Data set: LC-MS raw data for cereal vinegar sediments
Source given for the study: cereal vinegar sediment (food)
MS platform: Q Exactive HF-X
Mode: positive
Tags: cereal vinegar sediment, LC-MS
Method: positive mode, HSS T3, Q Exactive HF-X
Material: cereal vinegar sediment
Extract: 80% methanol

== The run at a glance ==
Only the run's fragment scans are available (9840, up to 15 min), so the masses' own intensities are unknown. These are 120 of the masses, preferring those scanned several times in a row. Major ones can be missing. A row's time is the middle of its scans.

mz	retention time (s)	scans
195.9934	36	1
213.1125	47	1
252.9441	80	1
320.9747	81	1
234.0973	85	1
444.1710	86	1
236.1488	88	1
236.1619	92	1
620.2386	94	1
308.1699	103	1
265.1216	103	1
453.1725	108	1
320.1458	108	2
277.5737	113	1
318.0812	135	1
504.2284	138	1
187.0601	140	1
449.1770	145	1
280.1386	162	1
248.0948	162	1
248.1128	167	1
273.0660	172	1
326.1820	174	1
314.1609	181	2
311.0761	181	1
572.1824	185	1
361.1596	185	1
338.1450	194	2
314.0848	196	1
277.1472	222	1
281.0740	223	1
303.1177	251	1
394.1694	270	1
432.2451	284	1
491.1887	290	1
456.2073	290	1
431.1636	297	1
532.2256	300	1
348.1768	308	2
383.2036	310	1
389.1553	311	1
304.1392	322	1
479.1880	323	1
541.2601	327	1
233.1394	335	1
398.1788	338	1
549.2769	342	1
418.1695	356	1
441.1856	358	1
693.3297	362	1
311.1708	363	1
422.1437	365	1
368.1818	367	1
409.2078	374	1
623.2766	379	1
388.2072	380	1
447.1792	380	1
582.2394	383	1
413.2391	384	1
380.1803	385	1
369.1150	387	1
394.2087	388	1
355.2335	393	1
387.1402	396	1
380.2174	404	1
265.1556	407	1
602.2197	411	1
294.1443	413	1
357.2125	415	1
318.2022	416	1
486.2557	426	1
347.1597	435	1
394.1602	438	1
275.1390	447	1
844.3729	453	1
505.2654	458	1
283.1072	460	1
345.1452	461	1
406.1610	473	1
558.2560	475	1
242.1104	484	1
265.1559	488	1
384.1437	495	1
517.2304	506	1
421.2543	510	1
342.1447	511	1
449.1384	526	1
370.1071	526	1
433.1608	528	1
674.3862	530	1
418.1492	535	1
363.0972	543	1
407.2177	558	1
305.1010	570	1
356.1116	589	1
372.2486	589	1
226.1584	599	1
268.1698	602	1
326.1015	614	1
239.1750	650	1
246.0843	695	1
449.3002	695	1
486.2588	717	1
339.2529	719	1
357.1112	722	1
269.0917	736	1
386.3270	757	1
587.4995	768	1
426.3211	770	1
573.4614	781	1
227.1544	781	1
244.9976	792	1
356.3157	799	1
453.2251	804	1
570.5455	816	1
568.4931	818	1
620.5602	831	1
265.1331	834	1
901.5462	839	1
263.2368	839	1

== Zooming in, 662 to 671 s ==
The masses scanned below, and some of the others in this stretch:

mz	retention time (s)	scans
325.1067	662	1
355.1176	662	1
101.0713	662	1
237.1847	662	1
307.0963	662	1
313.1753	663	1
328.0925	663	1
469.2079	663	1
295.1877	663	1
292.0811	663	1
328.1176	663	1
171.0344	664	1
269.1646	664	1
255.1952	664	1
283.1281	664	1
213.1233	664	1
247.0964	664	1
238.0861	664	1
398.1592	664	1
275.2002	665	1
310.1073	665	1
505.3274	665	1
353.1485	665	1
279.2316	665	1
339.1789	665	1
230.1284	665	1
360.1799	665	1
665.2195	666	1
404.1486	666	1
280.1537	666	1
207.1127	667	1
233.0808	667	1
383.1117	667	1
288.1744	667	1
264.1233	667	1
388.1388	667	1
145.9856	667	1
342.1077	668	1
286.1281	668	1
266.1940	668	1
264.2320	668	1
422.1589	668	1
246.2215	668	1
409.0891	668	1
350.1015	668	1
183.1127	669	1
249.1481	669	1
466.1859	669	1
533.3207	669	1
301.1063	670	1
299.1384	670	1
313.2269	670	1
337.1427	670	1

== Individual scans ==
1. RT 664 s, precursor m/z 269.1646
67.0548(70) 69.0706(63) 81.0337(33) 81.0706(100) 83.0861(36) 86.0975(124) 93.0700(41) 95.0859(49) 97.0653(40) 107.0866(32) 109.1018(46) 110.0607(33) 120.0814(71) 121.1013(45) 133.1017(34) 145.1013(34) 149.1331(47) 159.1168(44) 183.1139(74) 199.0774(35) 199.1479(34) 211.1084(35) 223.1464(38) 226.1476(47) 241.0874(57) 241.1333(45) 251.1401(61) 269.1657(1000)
Ion formula probably C17H21N2O+. (p = 0.72).
Peaks:
- m/z 67.0548 C5H7+
- m/z 69.0706 C5H9+
- m/z 81.0337 C5H5O+
- m/z 81.0706 C6H9+
- m/z 83.0861 C6H11+
- m/z 86.0975 C5H12N+
- m/z 93.0700 C7H9+
- m/z 95.0859 C7H11+
- m/z 97.0653 C6H9O+
- m/z 107.0866 C8H11+
- m/z 109.1018 C8H13+
- m/z 110.0607 C6H8NO+
- m/z 120.0814 C8H10N+
- m/z 121.1013 C9H13+
- m/z 133.1017 C10H13+
- m/z 145.1013 C11H13+
- m/z 149.1331 C11H17+
- m/z 159.1168 C12H15+
- m/z 226.1476 C15H18N2+•
- m/z 269.1657 C17H21N2O+ precursor

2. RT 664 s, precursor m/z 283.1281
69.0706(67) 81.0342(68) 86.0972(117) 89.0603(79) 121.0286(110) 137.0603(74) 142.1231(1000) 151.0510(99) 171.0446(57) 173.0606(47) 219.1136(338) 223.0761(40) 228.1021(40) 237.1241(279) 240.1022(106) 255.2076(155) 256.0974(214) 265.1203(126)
Formula candidates: C13H19N2O5+ 0.82. If right, neutral C13H18N2O5, [M+H]+. If C13H19N2O5+: fragments: 265.1203 C13H17N2O4+, 237.1241 C12H17N2O3+, 219.1136 C12H15N2O2+, 173.0606 C11H9O2+, 171.0446 C11H7O2+, 151.0510 C7H7N2O2+, 142.1231 C8H16NO+, 137.0603 C8H9O2+, 121.0286 C7H5O2+, 89.0603 C4H9O2+, 86.0972 C5H12N+, 81.0342 C5H5O+, 69.0706 C5H9+. Precursor loses CH2O2 to 237.1241, CH2O2 + H2O to 219.1136.

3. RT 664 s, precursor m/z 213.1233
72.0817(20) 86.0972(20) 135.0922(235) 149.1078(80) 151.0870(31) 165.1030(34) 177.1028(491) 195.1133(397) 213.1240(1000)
Ion C10H17N2O3+, likely [M+H]+ of C10H16N2O3; structure open. (p = 0.99). Likely class: Diazines.
Peaks:
- m/z 72.0817 C4H10N+
- m/z 86.0972 C5H12N+
- m/z 135.0922 C8H11N2+ (C2H6O3 lost)
- m/z 149.1078 C9H13N2+ (CH2O2 + H2O lost)
- m/z 151.0870 C8H11N2O+ (C2H6O2 lost)
- m/z 165.1030 C9H13N2O+ (CH4O2 lost)
- m/z 177.1028 C10H13N2O+ (2 H2O lost)
- m/z 195.1133 C10H15N2O2+ (H2O lost)
- m/z 213.1240 C10H17N2O3+ precursor
Possible structures for C10H16N2O3 [M+H]+ (probability):
- Cc1cnc(C)c(CC(O)C(O)CO)n1 (in silico) 0.08
- 4-(5,6-dimethylpyrazin-2-yl)butane-1,2,3-triol, Cc1ncc(CC(O)C(O)CO)nc1C 0.07
- Cc1cnc(CC(O)C(O)CO)c(C)n1 (in silico) 0.04
- other 0.81

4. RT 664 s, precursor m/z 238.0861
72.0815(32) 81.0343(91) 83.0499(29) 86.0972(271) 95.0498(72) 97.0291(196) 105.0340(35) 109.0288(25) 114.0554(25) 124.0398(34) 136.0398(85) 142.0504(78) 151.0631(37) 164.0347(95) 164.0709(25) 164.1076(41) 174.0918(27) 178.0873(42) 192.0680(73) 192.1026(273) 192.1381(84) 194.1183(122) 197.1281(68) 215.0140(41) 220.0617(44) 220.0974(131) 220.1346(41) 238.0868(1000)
Ion formula probably C15H12NO2+. Another ion of the same compound would help confirm this.

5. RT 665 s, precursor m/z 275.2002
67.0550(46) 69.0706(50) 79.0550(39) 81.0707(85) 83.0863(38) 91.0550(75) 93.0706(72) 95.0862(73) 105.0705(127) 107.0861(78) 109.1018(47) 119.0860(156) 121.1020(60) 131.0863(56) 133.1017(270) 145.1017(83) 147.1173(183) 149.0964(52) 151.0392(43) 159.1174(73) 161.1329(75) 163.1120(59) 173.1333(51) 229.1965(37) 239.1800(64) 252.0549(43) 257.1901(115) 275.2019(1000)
The ion is C18H27O2+. (p = 1.00). Likely class: Fatty Acyls.
Peaks:
- m/z 67.0550 C5H7+
- m/z 69.0706 C5H9+
- m/z 79.0550 C6H7+
- m/z 81.0707 C6H9+
- m/z 83.0863 C6H11+
- m/z 91.0550 C7H7+
- m/z 93.0706 C7H9+
- m/z 95.0862 C7H11+
- m/z 105.0705 C8H9+
- m/z 107.0861 C8H11+
- m/z 109.1018 C8H13+
- m/z 119.0860 C9H11+
- m/z 121.1020 C9H13+
- m/z 131.0863 C10H11+
- m/z 133.1017 C10H13+
- m/z 145.1017 C11H13+
- m/z 147.1173 C11H15+
- m/z 149.0964 C10H13O+
- m/z 159.1174 C12H15+
- m/z 161.1329 C12H17+
- m/z 163.1120 C11H15O+
- m/z 173.1333 C13H17+
- m/z 229.1965 C17H25+ (CH2O2 lost)
- m/z 239.1800 C18H23+ (2 H2O lost)
- m/z 275.2019 C18H27O2+ precursor

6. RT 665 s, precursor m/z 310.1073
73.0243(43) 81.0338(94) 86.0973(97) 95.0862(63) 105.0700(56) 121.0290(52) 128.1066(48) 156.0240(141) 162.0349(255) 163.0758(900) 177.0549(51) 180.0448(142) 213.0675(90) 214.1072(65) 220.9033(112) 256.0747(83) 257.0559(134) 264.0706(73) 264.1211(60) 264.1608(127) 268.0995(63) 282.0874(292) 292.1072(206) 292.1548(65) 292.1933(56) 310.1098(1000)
Ion formula probably C18H16NO4+. (p = 0.85).
Peaks:
- m/z 81.0338 C5H5O+
- m/z 105.0700 C8H9+
- m/z 121.0290 C7H5O2+
- m/z 163.0758 C10H11O2+
- m/z 177.0549 C10H9O3+
- m/z 310.1098 C18H16NO4+ precursor

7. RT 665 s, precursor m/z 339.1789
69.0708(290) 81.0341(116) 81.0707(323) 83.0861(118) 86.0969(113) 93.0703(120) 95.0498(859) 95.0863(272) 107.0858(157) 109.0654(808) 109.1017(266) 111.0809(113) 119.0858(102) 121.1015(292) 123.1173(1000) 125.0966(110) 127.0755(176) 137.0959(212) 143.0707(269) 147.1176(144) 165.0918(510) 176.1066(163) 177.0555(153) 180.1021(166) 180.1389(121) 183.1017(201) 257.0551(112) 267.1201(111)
Formula candidates: C12H28N4O5P+ 0.19. Low-mass fragments fit 147.1176 C11H15+, 143.0707 C7H11O3+, 127.0755 C7H11O2+, 125.0966 C8H13O+, 123.1173 C9H15+, 121.1015 C9H13+, 119.0858 C9H11+, 111.0809 C7H11O+, 109.1017 C8H13+, 109.0654 C7H9O+, 107.0858 C8H11+, 95.0863 C7H11+, 95.0498 C6H7O+, 93.0703 C7H9+, 86.0969 C5H12N+, 83.0861 C6H11+, 81.0707 C6H9+, 81.0341 C5H5O+.

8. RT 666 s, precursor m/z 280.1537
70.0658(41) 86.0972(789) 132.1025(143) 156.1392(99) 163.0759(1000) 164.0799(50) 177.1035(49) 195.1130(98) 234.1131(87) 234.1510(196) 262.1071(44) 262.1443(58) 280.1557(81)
The ion is C15H22NO4+. (p = 1.00). Likely class: Carboxylic acids and derivatives.
Peaks:
- m/z 70.0658 C4H8N+
- m/z 86.0972 C5H12N+
- m/z 132.1025 C6H14NO2+
- m/z 156.1392 C9H18NO+
- m/z 163.0759 C10H11O2+
- m/z 234.1131 C13H16NO3+ (C2H6O lost)
- m/z 262.1443 C15H20NO3+ (H2O lost)
- m/z 280.1557 C15H22NO4+ precursor

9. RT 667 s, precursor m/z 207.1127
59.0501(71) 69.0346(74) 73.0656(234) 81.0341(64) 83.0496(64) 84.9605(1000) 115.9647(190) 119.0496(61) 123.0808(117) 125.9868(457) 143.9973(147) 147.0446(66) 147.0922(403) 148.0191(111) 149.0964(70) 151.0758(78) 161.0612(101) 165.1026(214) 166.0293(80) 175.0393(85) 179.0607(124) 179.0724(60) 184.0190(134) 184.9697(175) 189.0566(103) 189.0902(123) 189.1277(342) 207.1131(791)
The ion is C11H15N2O2+. Another ion of the same compound would help confirm this. Some main peaks are unassigned, so the spectrum may be mixed.

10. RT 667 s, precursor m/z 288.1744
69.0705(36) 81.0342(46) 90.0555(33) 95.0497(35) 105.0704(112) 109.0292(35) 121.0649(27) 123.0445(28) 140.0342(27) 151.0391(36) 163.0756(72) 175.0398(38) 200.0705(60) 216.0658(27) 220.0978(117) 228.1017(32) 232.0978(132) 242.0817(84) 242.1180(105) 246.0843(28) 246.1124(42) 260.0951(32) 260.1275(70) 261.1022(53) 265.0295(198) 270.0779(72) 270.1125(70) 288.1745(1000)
Low-mass fragments fit 105.0704 C8H9+, 95.0497 C6H7O+, 90.0555 C3H8NO2+, 81.0342 C5H5O+, 69.0705 C5H9+.

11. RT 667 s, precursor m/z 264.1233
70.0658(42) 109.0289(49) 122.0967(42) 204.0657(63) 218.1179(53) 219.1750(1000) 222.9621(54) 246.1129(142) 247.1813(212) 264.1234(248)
Ion formula probably C14H18NO4+. The call may need more than this one scan. Some main peaks are unassigned, so the spectrum may be mixed.

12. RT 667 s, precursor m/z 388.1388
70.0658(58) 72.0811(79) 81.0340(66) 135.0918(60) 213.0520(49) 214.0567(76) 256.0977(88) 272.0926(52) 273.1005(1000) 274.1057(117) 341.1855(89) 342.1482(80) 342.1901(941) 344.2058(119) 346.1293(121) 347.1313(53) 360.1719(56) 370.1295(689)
Precursor loses H2O to 370.1295, C2H2O to 346.1293. Low-mass fragments fit 135.0918 C8H11N2+, 81.0340 C5H5O+, 72.0811 C4H10N+, 70.0658 C4H8N+.

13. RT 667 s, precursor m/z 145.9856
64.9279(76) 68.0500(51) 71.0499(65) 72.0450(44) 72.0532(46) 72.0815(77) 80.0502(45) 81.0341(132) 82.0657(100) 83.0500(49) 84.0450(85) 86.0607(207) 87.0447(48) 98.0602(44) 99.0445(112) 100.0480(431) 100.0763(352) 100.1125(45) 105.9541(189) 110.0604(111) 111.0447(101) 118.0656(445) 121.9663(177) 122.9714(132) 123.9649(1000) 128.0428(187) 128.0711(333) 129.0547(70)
Unassigned.

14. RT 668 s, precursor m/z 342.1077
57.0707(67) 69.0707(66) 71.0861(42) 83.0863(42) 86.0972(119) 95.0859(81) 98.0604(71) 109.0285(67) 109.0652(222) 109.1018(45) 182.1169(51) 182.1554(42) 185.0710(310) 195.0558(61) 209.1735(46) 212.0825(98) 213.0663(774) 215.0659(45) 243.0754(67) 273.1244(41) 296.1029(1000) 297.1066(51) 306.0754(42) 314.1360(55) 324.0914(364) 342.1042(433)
Precursor loses CH2O2 to 296.1029, C5H7NO3 to 213.0663. Low-mass fragments fit 109.0652 C7H9O+, 109.0285 C6H5O2+, 98.0604 C5H8NO+, 95.0859 C7H11+, 86.0972 C5H12N+, 69.0707 C5H9+, 57.0707 C4H9+.

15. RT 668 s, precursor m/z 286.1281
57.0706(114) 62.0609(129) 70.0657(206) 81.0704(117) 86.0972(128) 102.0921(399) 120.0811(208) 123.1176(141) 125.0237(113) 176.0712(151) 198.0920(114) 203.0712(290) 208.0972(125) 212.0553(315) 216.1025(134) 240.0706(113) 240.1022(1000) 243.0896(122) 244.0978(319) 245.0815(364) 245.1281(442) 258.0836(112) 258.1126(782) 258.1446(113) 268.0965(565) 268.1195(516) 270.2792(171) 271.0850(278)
Precursor loses H2O to 268.1195. Low-mass fragments fit 125.0237 C6H5O3+, 123.1176 C9H15+, 120.0811 C8H10N+, 102.0921 C5H12NO+, 86.0972 C5H12N+, 81.0704 C6H9+, 70.0657 C4H8N+, 62.0609 C2H8NO+, 57.0706 C4H9+.

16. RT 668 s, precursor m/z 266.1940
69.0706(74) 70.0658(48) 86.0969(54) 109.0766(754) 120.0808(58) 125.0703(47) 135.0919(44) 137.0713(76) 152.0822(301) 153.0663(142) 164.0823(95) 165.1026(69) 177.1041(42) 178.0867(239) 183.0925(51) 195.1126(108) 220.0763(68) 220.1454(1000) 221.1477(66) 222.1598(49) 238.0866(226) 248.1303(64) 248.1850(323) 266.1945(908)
Precursor loses H2O to 248.1850. Low-mass fragments fit 86.0969 C5H12N+, 69.0706 C5H9+.

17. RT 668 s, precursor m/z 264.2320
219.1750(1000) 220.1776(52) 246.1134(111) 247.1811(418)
Ion formula probably C17H30NO+. (p = 0.66). Likely class: Benzene and substituted derivatives.
Peaks:
- m/z 219.1750 C15H23O+ (C2H7N lost)

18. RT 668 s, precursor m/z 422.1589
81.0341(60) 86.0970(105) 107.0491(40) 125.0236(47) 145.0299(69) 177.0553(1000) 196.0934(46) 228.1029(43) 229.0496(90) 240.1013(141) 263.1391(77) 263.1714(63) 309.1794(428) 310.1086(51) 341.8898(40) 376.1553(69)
Low-mass fragments fit 86.0970 C5H12N+, 81.0341 C5H5O+.

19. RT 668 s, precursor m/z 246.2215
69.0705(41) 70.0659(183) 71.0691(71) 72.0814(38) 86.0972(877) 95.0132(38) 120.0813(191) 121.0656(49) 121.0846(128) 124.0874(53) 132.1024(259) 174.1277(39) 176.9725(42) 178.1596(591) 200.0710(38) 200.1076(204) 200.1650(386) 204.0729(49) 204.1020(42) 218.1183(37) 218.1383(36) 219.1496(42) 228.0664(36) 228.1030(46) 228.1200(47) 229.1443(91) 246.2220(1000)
Ion formula probably C17H28N+. (p = 0.80).
Peaks:
- m/z 69.0705 C5H9+
- m/z 70.0659 C4H8N+
- m/z 72.0814 C4H10N+
- m/z 86.0972 C5H12N+
- m/z 120.0813 C8H10N+
- m/z 174.1277 C12H16N+ (C5H12 lost)
- m/z 178.1596 C12H20N+ (C5H8 lost)
- m/z 246.2220 C17H28N+ precursor

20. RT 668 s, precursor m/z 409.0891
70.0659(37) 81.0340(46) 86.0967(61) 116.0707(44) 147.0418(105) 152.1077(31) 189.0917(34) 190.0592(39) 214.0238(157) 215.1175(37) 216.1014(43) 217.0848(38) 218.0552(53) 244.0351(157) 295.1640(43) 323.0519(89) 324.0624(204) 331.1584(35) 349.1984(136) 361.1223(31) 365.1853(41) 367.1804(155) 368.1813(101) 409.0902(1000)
Low-mass fragments fit 152.1077 C9H14NO+, 116.0707 C5H10NO2+, 86.0967 C5H12N+, 81.0340 C5H5O+, 70.0659 C4H8N+.

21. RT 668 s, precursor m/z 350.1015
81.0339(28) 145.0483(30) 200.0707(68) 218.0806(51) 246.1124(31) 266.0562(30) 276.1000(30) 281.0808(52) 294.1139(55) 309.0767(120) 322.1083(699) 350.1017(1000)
Precursor loses CO to 322.1083.

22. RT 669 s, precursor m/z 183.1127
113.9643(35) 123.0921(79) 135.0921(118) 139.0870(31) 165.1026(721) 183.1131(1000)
The ion is C9H15N2O2+. (p = 0.99).
Peaks:
- m/z 123.0921 C7H11N2+ (C2H4O2 lost)
- m/z 135.0921 C8H11N2+ (CH4O2 lost)
- m/z 139.0870 C7H11N2O+ (C2H4O lost)
- m/z 165.1026 C9H13N2O+ (H2O lost)
- m/z 183.1131 C9H15N2O2+ precursor

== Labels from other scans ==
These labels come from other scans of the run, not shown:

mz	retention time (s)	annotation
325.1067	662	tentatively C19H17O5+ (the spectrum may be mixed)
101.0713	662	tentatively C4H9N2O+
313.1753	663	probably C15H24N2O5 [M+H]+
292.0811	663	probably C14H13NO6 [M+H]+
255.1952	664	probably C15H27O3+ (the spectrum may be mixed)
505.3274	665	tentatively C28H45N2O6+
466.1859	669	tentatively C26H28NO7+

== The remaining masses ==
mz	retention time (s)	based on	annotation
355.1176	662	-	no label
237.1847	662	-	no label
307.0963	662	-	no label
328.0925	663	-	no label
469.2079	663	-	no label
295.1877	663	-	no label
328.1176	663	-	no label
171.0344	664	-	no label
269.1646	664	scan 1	tentatively C17H21N2O+
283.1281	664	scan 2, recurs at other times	no label (perhaps background, or a peak's tail)
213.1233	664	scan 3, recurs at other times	probably C10H16N2O3 [M+H]+ (perhaps background, or a peak's tail)
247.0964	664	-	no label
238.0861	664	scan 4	tentatively C15H12NO2+
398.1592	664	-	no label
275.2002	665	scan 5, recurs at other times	C18H27O2+ (perhaps background, or a peak's tail)
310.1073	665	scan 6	tentatively C18H16NO4+
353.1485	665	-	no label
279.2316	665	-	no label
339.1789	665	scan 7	no label
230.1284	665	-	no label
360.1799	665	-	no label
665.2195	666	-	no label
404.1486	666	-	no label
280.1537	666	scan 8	C15H22NO4+
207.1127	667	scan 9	probably C11H15N2O2+ (the spectrum may be mixed)
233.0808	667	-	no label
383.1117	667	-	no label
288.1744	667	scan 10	no label
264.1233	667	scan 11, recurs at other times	tentatively C14H18NO4+ (the spectrum may be mixed) (perhaps background, or a peak's tail)
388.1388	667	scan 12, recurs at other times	no label (perhaps background, or a peak's tail)
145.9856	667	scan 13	no label
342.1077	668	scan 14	no label
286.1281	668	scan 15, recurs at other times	no label (perhaps background, or a peak's tail)
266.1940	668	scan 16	no label
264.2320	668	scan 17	tentatively C17H30NO+
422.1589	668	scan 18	no label
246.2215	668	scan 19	tentatively C17H28N+
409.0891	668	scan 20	no label
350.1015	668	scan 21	no label
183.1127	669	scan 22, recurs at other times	C9H15N2O2+ (perhaps background, or a peak's tail)
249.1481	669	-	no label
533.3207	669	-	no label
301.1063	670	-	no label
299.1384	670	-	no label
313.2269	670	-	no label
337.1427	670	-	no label